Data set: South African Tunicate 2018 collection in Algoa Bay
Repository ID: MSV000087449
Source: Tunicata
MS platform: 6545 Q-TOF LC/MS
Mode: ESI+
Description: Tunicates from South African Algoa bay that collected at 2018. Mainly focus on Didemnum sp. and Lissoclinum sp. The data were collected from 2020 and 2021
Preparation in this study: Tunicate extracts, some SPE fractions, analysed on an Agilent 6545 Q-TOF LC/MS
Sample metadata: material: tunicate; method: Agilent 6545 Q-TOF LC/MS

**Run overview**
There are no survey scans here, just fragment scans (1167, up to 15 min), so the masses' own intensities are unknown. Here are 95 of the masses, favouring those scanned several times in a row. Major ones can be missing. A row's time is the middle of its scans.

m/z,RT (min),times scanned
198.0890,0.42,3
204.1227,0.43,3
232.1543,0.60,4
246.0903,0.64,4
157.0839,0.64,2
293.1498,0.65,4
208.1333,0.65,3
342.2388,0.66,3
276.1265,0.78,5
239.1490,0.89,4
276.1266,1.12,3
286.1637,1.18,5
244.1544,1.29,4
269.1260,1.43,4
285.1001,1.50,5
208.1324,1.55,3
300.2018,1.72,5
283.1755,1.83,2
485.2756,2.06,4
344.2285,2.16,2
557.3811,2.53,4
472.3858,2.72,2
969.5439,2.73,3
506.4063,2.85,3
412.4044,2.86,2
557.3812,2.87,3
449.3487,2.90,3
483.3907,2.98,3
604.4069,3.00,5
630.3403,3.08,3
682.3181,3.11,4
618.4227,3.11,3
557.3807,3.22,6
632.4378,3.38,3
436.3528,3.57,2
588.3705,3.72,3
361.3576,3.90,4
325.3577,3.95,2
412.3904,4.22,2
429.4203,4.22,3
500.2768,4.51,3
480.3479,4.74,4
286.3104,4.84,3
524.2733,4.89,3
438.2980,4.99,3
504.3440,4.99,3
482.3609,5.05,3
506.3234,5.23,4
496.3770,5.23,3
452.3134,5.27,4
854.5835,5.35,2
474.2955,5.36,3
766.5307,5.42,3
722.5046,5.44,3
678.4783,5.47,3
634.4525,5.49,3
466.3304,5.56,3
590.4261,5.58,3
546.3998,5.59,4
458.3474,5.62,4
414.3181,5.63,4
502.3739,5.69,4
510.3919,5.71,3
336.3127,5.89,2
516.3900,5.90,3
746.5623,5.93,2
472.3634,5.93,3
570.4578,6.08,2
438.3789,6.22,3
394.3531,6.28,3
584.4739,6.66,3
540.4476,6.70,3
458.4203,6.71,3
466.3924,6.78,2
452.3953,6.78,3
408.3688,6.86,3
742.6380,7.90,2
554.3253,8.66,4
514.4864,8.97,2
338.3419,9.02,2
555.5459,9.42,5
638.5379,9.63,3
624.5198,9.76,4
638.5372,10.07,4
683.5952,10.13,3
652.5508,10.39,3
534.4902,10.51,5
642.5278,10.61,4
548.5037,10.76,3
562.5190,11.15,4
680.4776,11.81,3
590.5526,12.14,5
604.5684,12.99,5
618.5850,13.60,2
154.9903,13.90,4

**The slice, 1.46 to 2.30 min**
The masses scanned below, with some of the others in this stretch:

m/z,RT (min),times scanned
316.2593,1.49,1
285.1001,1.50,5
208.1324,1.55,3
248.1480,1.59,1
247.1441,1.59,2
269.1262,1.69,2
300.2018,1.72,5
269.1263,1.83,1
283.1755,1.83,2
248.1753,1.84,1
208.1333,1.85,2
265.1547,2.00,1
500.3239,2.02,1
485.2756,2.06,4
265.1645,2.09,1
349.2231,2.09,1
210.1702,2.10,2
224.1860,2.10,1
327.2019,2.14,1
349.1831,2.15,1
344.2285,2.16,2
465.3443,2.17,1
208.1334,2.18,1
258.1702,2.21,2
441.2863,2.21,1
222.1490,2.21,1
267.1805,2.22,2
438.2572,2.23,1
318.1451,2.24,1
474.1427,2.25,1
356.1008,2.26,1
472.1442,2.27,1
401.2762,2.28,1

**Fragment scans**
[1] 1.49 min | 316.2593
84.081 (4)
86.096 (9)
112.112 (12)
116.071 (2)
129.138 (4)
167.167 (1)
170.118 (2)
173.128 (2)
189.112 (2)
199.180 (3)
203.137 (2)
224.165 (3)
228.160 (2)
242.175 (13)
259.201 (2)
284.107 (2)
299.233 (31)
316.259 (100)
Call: C16H34N3O3+; most likely C16H33N3O3 as [M+H]+. No structure assigned.
Peak assignments:
  84.081 = C5H10N+
  86.096 = C5H12N+
  112.112 = C7H14N+
  116.071 = C5H10NO2+
  129.138 = C7H17N2+ (loss of C9H17NO3)
  170.118 = C9H16NO2+ (loss of C7H18N2O)
  173.128 = C8H17N2O2+ (loss of C8H17NO)
  199.180 = C11H23N2O+ (loss of C5H11NO2)
  224.165 = C13H22NO2+
  228.160 = C12H22NO3+ (loss of C4H12N2)
  242.175 = C13H24NO3+ (loss of C3H10N2)
  259.201 = C13H27N2O3+ (loss of C3H7N)
  299.233 = C16H31N2O3+ (loss of NH3)
  316.259 = C16H34N3O3+ precursor
Chance of each structure for C16H33N3O3 [M+H]+:
  NCCCNCCCCNC(=O)CCCCCCCC(=O)O (in silico) 12%
  NCCCCNCCCNC(=O)CCCCCCCC(=O)O (in silico) 4%
  something else 84%

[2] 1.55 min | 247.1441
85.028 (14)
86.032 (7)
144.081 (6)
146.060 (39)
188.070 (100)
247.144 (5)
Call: The ion is C14H19N2O2+. Class: Carboxylic acids and derivatives.
Peak assignments:
  85.028 = C4H5O2+ (loss of C10H14N2)
  144.081 = C10H10N+ (loss of C4H9NO2)
  146.060 = C9H8NO+ (loss of C5H11NO)
  188.070 = C11H10NO2+ (loss of C3H9N)
  247.144 = C14H19N2O2+ precursor

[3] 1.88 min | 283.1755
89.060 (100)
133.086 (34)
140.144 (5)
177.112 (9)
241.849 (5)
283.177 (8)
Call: C12H26O7, seen as [M+H]+; assigned to Hexaethylene glycol, OCCOCCOCCOCCOCCOCCO.
Peak assignments:
  89.060 = C4H9O2+ (loss of C8H18O5)
  133.086 = C6H13O3+ (loss of C6H14O4)
  177.112 = C8H17O4+ (loss of C4H10O3)
  283.177 = C12H27O7+ precursor
Chance of each structure for C12H26O7 [M+H]+:
  Hexaethylene glycol, OCCOCCOCCOCCOCCOCCO 94%
  something else 6%

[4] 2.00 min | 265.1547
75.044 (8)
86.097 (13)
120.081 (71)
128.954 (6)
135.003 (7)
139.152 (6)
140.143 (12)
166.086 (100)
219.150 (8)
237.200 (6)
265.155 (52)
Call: C14H21N2O3+; most likely C14H20N2O3 as [M+H]+. No structure assigned.
Peak assignments:
  75.044 = C3H7O2+ (loss of C11H14N2O)
  86.097 = C5H12N+ (loss of C9H9NO3)
  120.081 = C8H10N+ (loss of C6H11NO3)
  140.143 = C9H18N+ (loss of C5H3NO3)
  166.086 = C9H12NO2+ (loss of C5H9NO)
  219.150 = C13H19N2O+ (loss of CH2O2)
  265.155 = C14H21N2O3+ precursor

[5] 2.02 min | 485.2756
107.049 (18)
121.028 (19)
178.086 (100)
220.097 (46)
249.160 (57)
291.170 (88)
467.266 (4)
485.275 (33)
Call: C26H37N4O5+; most likely C26H36N4O5 as [M+H]+. No structure assigned.
Peak assignments:
  107.049 = C7H7O+
  121.028 = C7H5O2+
  178.086 = C10H12NO2+
  220.097 = C12H14NO3+
  249.160 = C14H21N2O2+
  291.170 = C16H23N2O3+ (loss of C10H14N2O2)
  467.266 = C26H35N4O4+ (loss of H2O)
  485.275 = C26H37N4O5+ precursor

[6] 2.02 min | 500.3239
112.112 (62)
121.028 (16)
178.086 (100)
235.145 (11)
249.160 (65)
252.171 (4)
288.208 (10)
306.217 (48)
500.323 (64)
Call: C27H42N5O4+; most likely C27H41N5O4 as [M+H]+. No structure assigned. Class: Benzene and substituted derivatives.
Peak assignments:
  112.112 = C7H14N+
  121.028 = C7H5O2+
  178.086 = C10H12NO2+
  235.145 = C13H19N2O2+
  249.160 = C14H21N2O2+
  252.171 = C13H22N3O2+
  306.217 = C17H28N3O2+ (loss of C10H14N2O2)
  500.323 = C27H42N5O4+ precursor
Chance of each structure for C27H41N5O4 [M+H]+:
  O=C(NCCCNCCCCNCCCNCCCNC(=O)c1ccc(O)cc1)c1ccc(O)cc1 (in silico) 12%
  something else 88%

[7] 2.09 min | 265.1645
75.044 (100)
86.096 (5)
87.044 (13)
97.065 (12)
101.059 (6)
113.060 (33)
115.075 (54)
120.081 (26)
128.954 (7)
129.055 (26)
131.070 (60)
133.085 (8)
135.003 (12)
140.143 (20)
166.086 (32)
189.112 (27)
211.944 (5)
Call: Low-mass fragments fit 140.143 C9H18N+, 131.070 C6H11O3+, 120.081 C8H10N+, 87.044 C4H7O2+, 75.044 C3H7O2+. Often a marker: 120.081 (phenylalanine immonium); isomers are possible. No confident formula. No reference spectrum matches.

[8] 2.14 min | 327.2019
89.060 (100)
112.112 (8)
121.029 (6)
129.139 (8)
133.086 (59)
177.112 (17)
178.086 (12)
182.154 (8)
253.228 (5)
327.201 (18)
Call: C14H30O8, seen as [M+H]+; assigned to heptaethylene glycol, OCCOCCOCCOCCOCCOCCOCCO. Class: Organooxygen compounds.
Peak assignments:
  89.060 = C4H9O2+
  121.029 = C7H5O2+
  133.086 = C6H13O3+ (loss of C8H18O5)
  177.112 = C8H17O4+ (loss of C6H14O4)
  327.201 = C14H31O8+ precursor
Chance of each structure for C14H30O8 [M+H]+:
  heptaethylene glycol, OCCOCCOCCOCCOCCOCCOCCO 94%
  something else 6%

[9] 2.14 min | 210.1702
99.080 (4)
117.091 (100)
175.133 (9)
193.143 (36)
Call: C9H24NO4+; most likely C9H20O4 as [M+NH4]+. No structure assigned. Class: Organooxygen compounds.
Peak assignments:
  99.080 = C6H11O+
  117.091 = C6H13O2+
  175.133 = C9H19O3+ (loss of H2O + NH3)
  193.143 = C9H21O4+ (loss of NH3)
Chance of each structure for C9H20O4 [M+NH4]+:
  1-[2-(2-hydroxypropoxy)propoxy]propan-2-ol, CC(O)COCC(C)OCC(C)O 12%
  3-[3-(3-hydroxypropoxy)propoxy]propan-1-ol, OCCCOCCCOCCCO 8%
  something else 80%

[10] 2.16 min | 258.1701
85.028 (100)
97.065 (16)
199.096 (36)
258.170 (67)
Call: [M+H]+ of CAR 6:1, C13H23NO4 (rule-based lipid annotation).
Peak assignments:
  85.028 = C4H5O2+ (loss of C9H19NO2)
  97.065 = C6H9O+ (loss of C7H15NO3)
  199.096 = C10H15O4+ (loss of C3H9N)
  258.170 = C13H24NO4+ precursor

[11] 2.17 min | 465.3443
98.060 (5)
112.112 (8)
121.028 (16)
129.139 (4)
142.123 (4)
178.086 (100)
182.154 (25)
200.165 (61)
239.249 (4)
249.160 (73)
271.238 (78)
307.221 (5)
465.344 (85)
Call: Best ion formula, uncertain: C25H45N4O4+.
Peak assignments:
  98.060 = C5H8NO+
  112.112 = C7H14N+
  121.028 = C7H5O2+
  129.139 = C7H17N2+
  142.123 = C8H16NO+
  178.086 = C10H12NO2+
  182.154 = C11H20NO+
  200.165 = C11H22NO2+
  239.249 = C15H31N2+
  249.160 = C14H21N2O2+
  271.238 = C15H31N2O2+ (loss of C10H14N2O2)
  465.344 = C25H45N4O4+ precursor

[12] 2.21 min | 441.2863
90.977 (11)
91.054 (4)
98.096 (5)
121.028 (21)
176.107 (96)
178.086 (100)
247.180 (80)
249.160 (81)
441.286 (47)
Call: C25H37N4O3+; most likely C25H36N4O3 as [M+H]+. No structure assigned.
Peak assignments:
  91.054 = C7H7+
  98.096 = C6H12N+
  121.028 = C7H5O2+
  176.107 = C11H14NO+
  178.086 = C10H12NO2+
  247.180 = C15H23N2O+ (loss of C10H14N2O2)
  249.160 = C14H21N2O2+ (loss of C11H16N2O)
  441.286 = C25H37N4O3+ precursor

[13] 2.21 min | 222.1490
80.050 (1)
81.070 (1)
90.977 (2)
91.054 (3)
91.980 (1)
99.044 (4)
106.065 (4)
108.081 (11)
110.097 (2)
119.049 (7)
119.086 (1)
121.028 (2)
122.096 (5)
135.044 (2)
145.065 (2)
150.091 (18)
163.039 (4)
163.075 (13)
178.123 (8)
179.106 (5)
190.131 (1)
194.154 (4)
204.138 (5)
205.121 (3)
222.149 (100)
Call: The ion is C13H20NO2+.
Peak assignments:
  80.050 = C5H6N+ (loss of C8H14O2)
  81.070 = C6H9+ (loss of C7H11NO2)
  91.054 = C7H7+ (loss of C6H13NO2)
  99.044 = C5H7O2+ (loss of C8H13N)
  106.065 = C7H8N+ (loss of C6H12O2)
  108.081 = C7H10N+ (loss of C6H10O2)
  110.097 = C7H12N+ (loss of C6H8O2)
  119.049 = C8H7O+ (loss of C5H13NO)
  119.086 = C9H11+ (loss of C4H9NO2)
  121.028 = C7H5O2+ (loss of C6H15N)
  122.096 = C8H12N+ (loss of C5H8O2)
  135.044 = C8H7O2+ (loss of C5H13N)
  145.065 = C10H9O+
  150.091 = C9H12NO+ (loss of C4H8O)
  163.075 = C10H11O2+ (loss of C3H9N)
  178.123 = C11H16NO+ (loss of C2H4O)
  179.106 = C11H15O2+ (loss of C2H5N)
  194.154 = C12H20NO+ (loss of CO)
  204.138 = C13H18NO+ (loss of H2O)
  205.121 = C13H17O2+ (loss of NH3)
  222.149 = C13H20NO2+ precursor

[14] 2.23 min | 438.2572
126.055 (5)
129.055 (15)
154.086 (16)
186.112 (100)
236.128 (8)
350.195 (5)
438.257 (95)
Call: Low-mass fragments fit 129.055 C6H9O3+. Candidate ion formulas, none certain: C20H37N3NaO6+ 0.14. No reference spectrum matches.

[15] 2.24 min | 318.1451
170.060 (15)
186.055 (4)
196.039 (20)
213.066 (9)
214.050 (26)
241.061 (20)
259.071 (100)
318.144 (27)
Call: The ion is C16H20N3O4+.
Peak assignments:
  170.060 = C11H8NO+ (loss of C5H12N2O3)
  186.055 = C11H8NO2+ (loss of C5H12N2O2)
  213.066 = C12H9N2O2+ (loss of C4H11NO2)
  214.050 = C12H8NO3+ (loss of C4H12N2O)
  241.061 = C13H9N2O3+
  259.071 = C13H11N2O4+ (loss of C3H9N)
  318.144 = C16H20N3O4+ precursor

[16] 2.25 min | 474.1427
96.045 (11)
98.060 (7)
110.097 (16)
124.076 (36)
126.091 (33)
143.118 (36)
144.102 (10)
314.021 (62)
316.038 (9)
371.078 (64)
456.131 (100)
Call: Neutral losses: H2O to 456.131. Low-mass fragments fit 144.102 C7H14NO2+, 143.118 C7H15N2O+, 126.091 C7H12NO+, 110.097 C7H12N+, 96.045 C5H6NO+. Candidate ion formulas, none certain: C27H21N3NaO4+ 0.15. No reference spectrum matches.

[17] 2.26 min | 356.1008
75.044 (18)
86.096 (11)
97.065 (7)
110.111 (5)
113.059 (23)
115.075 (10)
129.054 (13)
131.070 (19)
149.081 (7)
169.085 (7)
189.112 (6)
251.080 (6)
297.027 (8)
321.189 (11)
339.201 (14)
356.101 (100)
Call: Best ion formula, uncertain: C16H19KN3O4+. Another ion of the same compound would help confirm this.
Peak assignments:
  75.044 = C3H7O2+
  86.096 = C5H12N+
  97.065 = C6H9O+
  113.059 = C6H9O2+
  115.075 = C6H11O2+
  129.054 = C6H9O3+
  131.070 = C6H11O3+
  149.081 = C6H13O4+
  169.085 = C9H13O3+ (loss of C7H6KN3O)
  297.027 = C13H10KN2O4+ (loss of C3H9N)
  356.101 = C16H19KN3O4+ precursor

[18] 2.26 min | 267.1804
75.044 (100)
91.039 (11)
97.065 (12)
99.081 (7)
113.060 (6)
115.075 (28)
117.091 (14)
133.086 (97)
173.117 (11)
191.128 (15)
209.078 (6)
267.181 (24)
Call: C12H27O6+; most likely C12H26O6 as [M+H]+. No structure assigned.
Peak assignments:
  75.044 = C3H7O2+ (loss of C9H20O4)
  91.039 = C3H7O3+ (loss of C9H20O3)
  97.065 = C6H9O+
  99.081 = C6H11O+
  113.060 = C6H9O2+
  115.075 = C6H11O2+
  117.091 = C6H13O2+ (loss of C6H14O4)
  133.086 = C6H13O3+ (loss of C6H14O3)
  173.117 = C9H17O3+
  191.128 = C9H19O4+ (loss of C3H8O2)
  267.181 = C12H27O6+ precursor
Chance of each structure for C12H26O6 [M+H]+:
  1-[2,3-bis(2-hydroxypropoxy)propoxy]propan-2-ol, CC(O)COCC(COCC(C)O)OCC(C)O 17%
  CC(O)COCC(O)COCC(C)OCC(C)O (in silico) 7%
  3-[2,3-bis(3-hydroxypropoxy)propoxy]propan-1-ol, OCCCOCC(COCCCO)OCCCO 4%
  2-[2,3-bis(2-hydroxypropoxy)propoxy]propan-1-ol, CC(O)COCC(COC(C)CO)OCC(C)O 4%
  something else 68%

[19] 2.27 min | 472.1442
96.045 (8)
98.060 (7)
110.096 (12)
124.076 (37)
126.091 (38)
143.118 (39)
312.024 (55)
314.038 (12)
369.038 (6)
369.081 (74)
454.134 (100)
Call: Neutral losses: H2O to 454.134. Low-mass fragments fit 126.091 C7H12NO+, 124.076 C7H10NO+, 110.096 C7H12N+, 98.060 C5H8NO+, 96.045 C5H6NO+. No confident formula. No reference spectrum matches.

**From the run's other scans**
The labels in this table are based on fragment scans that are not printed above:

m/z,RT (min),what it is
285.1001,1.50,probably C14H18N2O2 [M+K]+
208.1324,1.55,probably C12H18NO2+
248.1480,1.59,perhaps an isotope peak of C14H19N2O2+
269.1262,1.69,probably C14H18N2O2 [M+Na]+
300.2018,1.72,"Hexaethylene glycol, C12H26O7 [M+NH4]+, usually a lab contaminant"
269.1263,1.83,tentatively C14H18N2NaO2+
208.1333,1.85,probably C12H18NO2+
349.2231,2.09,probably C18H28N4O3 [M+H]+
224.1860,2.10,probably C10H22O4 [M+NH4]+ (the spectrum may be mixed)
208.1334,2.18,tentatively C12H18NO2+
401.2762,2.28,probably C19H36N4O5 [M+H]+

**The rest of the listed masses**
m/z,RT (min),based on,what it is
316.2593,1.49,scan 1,probably C16H33N3O3 [M+H]+
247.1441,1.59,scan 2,C14H19N2O2+
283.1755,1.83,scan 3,"Hexaethylene glycol, C12H26O7 [M+H]+, usually a lab contaminant"
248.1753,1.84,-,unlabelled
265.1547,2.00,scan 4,probably C14H20N2O3 [M+H]+
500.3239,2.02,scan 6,probably C27H41N5O4 [M+H]+
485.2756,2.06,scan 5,probably C26H36N4O5 [M+H]+
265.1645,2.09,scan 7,unlabelled
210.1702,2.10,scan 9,probably C9H20O4 [M+NH4]+
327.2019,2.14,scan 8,"heptaethylene glycol, C14H30O8 [M+H]+, usually a lab contaminant"
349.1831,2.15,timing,"probably [M+Na]+ of the molecule that gives 327.2019 (heptaethylene glycol), usually a lab contaminant"
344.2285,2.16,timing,"probably [M+NH4]+ of the molecule that gives 327.2019 (heptaethylene glycol), usually a lab contaminant"
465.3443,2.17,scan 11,tentatively C25H45N4O4+
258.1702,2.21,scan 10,"CAR 6:1, C13H23NO4 [M+H]+"
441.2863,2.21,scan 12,probably C25H36N4O3 [M+H]+
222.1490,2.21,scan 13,C13H20NO2+
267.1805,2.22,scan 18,probably C12H26O6 [M+H]+
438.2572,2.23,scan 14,unlabelled
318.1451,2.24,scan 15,C16H20N3O4+
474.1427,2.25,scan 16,unlabelled
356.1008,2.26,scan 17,tentatively C16H19KN3O4+
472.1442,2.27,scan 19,unlabelled

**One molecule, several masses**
- At 2.14 min, 3 masses probably come from one molecule, heptaethylene glycol (C14H30O8), usually a lab contaminant: 327.2019 [M+H]+, 349.1831 [M+Na]+ and 344.2285 [M+NH4]+.